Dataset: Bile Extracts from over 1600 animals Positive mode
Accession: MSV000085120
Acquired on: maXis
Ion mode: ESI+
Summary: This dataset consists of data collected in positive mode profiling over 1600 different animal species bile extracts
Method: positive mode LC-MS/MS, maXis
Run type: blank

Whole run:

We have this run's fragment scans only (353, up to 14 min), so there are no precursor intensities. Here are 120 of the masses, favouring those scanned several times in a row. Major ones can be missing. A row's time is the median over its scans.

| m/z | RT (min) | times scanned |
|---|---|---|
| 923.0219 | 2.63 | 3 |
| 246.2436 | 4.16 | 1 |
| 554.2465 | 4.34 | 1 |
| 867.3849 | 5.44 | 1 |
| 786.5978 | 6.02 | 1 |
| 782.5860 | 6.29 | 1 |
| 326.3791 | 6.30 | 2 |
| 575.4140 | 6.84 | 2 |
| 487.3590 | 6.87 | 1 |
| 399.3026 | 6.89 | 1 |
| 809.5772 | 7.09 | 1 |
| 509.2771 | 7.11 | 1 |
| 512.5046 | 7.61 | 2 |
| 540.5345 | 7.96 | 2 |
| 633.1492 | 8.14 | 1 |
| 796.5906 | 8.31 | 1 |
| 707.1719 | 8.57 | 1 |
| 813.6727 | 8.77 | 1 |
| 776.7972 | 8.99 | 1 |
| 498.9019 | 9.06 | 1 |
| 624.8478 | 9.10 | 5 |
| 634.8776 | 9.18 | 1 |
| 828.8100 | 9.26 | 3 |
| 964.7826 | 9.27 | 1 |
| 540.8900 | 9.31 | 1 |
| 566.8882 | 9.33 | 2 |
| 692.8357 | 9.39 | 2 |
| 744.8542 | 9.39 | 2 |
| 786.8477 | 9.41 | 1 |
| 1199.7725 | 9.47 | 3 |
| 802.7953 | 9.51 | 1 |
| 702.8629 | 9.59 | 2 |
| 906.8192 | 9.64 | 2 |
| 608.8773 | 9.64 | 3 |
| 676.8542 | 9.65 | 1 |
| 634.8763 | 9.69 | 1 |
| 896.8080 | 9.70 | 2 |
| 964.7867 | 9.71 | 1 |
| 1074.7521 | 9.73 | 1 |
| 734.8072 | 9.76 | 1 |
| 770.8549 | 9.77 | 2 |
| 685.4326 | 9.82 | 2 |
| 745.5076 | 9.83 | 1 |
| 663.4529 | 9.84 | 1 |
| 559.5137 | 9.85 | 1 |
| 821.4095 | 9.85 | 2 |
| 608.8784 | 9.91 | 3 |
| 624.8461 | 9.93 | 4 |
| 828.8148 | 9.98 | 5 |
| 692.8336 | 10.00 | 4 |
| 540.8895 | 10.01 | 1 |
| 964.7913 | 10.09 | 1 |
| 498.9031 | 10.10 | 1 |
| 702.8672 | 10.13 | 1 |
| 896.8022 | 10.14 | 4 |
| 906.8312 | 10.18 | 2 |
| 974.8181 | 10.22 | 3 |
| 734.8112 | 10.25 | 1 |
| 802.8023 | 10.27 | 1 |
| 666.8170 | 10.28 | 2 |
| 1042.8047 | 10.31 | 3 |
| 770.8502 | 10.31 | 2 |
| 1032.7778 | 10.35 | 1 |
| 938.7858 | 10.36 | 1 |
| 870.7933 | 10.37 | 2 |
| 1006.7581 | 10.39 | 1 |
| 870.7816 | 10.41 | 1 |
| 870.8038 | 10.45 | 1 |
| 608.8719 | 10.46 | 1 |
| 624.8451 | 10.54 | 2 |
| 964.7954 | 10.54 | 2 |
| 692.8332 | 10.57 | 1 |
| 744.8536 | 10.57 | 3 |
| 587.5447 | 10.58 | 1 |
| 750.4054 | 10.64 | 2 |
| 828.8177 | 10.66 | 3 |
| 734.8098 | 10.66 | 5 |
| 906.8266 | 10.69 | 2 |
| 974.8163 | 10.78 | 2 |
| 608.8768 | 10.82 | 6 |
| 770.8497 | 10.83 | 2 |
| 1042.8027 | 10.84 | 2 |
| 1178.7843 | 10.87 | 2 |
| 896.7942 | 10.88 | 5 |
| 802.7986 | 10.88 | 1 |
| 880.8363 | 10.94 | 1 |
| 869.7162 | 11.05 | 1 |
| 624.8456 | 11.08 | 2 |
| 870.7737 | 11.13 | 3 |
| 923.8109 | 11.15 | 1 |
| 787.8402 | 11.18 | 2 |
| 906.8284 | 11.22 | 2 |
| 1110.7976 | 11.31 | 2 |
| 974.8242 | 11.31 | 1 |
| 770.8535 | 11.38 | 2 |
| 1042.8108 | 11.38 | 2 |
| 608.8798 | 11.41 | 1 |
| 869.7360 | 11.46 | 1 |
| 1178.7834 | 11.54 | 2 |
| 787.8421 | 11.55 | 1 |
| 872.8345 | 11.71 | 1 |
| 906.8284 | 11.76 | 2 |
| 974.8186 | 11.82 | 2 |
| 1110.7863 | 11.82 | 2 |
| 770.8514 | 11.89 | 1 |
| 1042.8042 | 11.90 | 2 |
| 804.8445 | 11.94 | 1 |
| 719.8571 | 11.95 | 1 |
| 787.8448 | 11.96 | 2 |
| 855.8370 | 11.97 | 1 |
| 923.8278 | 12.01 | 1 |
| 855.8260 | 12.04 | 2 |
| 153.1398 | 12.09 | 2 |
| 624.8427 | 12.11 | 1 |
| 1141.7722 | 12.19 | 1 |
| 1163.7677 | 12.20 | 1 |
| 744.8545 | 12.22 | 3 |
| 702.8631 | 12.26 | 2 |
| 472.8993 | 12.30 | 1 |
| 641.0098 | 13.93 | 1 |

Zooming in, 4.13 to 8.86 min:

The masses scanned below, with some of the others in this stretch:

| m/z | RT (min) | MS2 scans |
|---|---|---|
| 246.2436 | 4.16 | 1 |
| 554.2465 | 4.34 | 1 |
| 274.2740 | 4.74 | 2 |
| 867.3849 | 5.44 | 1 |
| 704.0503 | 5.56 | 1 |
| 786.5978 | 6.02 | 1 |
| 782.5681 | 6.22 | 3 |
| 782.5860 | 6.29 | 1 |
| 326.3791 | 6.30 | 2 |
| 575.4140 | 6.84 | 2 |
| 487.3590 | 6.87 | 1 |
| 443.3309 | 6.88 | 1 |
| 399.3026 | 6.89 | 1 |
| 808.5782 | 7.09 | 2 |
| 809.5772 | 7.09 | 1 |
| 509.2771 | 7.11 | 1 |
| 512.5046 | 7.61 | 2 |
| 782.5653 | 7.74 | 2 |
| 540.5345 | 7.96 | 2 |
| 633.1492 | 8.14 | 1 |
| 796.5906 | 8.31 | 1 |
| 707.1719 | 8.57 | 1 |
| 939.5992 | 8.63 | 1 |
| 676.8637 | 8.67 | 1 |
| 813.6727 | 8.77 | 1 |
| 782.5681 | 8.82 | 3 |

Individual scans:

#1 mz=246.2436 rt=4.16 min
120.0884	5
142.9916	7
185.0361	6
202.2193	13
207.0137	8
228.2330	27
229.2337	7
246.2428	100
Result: Ion formula probably C14H32NO2+. This scan alone may not settle the call.

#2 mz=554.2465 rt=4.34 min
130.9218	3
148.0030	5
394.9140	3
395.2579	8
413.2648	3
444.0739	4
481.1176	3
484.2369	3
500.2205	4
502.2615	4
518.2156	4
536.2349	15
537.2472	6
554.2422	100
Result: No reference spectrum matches. Tentative formulas, best first: C29H36N3O8+, score 0.24; C30H34F2N3O5+, score 0.17. Precursor loses H2O to 536.2349.

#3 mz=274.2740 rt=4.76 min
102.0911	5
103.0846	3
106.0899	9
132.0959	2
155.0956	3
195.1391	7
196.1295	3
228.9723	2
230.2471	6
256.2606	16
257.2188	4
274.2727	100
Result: Composition C16H36NO2+; not identified further.

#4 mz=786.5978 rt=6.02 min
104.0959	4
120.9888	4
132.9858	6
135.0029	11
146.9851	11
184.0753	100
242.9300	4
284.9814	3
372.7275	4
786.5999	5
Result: Ion formula probably C44H85NO8P+. (p = 0.81).
Fragment ions:
  146.9851 C4H4O4P+
  184.0753 C12H10NO+
  786.5999 precursor

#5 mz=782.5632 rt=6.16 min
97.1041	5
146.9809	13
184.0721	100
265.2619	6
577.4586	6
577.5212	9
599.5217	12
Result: Likely formula C44H80NO8P ([M+H]+, ion C44H81NO8P+). (p = 0.81).
Fragment ions:
  184.0721 C5H15NO4P+
  577.4586 C32H66O6P+
  577.5212 C37H69O4+

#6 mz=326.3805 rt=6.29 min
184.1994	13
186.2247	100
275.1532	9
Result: Ion formula probably C22H48N+. This scan alone may not settle the call.

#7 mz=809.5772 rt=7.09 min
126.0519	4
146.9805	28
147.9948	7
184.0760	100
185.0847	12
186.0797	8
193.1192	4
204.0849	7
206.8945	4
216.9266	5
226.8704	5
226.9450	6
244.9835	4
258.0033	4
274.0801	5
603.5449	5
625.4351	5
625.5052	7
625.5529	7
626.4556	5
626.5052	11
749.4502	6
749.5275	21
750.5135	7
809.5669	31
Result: Ion formula probably C45H82N2O8P+.
Fragment ions:
  184.0760 C12H10NO+
  193.1192 C7H17N2O4+
  204.0849 C8H14NO5+
  244.9835 C8H6O7P+
  625.4351 C34H62N2O6P+
  749.5275 C42H74N2O7P+ (C3H8O lost)

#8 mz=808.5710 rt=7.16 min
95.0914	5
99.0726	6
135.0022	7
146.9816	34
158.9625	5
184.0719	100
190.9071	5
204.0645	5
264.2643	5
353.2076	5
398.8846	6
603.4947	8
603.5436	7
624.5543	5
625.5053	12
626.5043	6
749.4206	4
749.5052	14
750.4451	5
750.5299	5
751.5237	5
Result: Tentatively the lipid PC 38:6 (C46H80NO8P, [M+H]+). What was isolated is the M+2 isotope of that ion. (p = 0.53)

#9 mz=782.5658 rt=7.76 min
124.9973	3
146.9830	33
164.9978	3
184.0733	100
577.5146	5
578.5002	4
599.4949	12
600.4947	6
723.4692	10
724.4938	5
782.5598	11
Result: Ion formula probably C42H82NNaO8P+. (p = 0.64).
Fragment ions:
  600.4947 C36H67NNaO4+
  724.4938 C38H72NNaO8P+ (C4H10 lost)
  782.5598 precursor

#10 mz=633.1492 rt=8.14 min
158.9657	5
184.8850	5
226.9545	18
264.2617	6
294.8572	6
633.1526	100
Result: Likely siloxane background ion. This scan alone may not settle the call. (p = 0.93)

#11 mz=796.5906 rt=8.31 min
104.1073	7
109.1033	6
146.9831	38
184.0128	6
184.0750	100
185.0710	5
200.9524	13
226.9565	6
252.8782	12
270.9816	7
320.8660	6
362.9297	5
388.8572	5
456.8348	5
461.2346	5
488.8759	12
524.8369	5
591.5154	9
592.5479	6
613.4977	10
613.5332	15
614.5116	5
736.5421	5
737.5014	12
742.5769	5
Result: Ion formula probably C45H83NO8P+.
Fragment ions:
  104.1073 C5H14NO+
  146.9831 C4H4O4P+
  184.0750 C12H10NO+
  592.5479 C41H70NO+
  614.5116 C39H68NO4+
  742.5769 C42H81NO7P+ (C3H2O lost)

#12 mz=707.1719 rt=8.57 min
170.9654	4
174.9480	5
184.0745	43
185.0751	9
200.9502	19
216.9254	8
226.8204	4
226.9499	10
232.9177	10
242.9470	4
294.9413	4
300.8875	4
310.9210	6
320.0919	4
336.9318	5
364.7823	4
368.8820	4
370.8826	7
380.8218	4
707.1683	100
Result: Likely siloxane background ion. This scan alone may not settle the call. (p = 0.93)

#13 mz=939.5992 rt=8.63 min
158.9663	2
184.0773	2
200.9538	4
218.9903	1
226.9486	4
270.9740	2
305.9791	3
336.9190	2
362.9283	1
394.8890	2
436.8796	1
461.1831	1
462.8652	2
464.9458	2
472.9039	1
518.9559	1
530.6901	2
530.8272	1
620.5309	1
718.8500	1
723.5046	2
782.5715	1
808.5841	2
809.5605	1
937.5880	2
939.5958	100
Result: Ion formula probably C49H89NaO13P+. This scan alone may not settle the call.

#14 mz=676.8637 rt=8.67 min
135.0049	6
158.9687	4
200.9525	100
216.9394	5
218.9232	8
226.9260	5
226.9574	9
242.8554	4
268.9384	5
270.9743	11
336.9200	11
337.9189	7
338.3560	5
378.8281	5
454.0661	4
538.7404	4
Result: Likely inorganic or metal-containing ion. (p = 0.80)

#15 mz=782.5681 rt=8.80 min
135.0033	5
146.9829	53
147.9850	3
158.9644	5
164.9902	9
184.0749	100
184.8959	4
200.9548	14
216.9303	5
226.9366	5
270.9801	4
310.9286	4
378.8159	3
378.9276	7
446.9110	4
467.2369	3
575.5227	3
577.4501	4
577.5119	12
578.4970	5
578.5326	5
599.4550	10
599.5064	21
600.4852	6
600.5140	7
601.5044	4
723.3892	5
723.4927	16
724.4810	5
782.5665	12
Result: Tentatively the lipid PC 36:4 (C44H80NO8P, [M+H]+). (p = 0.66).
Fragment ions:
  146.9829 C4H4O4P+
  184.0749 C12H10NO+
  578.5326 C40H68NO+
  599.5064 C39H67O4+
  723.4927 C41H72O8P+ (C3H9N lost)
  782.5665 precursor

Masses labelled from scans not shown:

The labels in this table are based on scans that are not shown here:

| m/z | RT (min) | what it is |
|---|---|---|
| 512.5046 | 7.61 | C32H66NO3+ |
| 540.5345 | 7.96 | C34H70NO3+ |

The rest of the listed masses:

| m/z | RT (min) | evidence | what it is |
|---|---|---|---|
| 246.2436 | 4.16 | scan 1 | tentatively C14H32NO2+ |
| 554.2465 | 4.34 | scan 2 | not assigned |
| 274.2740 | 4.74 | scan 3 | probably C16H36NO2+ |
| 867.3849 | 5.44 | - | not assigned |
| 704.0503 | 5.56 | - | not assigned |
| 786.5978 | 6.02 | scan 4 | tentatively C44H85NO8P+ |
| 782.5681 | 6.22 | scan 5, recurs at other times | probably C44H80NO8P [M+H]+ (perhaps background, or a peak's tail) |
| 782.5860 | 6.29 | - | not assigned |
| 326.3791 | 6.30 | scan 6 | tentatively C22H48N+ |
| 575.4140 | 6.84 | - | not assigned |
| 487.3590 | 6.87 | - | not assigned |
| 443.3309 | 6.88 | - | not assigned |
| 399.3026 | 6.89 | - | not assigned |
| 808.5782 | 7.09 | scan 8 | perhaps an isotope peak of C46H81NO8P+ |
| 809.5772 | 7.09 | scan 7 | tentatively C45H82N2O8P+ |
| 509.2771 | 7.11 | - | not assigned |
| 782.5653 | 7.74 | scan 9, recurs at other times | tentatively C42H82NNaO8P+ (perhaps background, or a peak's tail) |
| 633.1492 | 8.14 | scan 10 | probably a siloxane background ion |
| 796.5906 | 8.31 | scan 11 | tentatively C45H83NO8P+ |
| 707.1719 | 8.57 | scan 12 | probably a siloxane background ion |
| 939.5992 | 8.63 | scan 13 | tentatively C49H89NaO13P+ |
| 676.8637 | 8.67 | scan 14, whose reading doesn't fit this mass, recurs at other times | not assigned (perhaps background, or a peak's tail) |
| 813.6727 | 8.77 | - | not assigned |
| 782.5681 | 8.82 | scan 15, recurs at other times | tentatively PC 36:4, C44H80NO8P [M+H]+ (perhaps background, or a peak's tail) |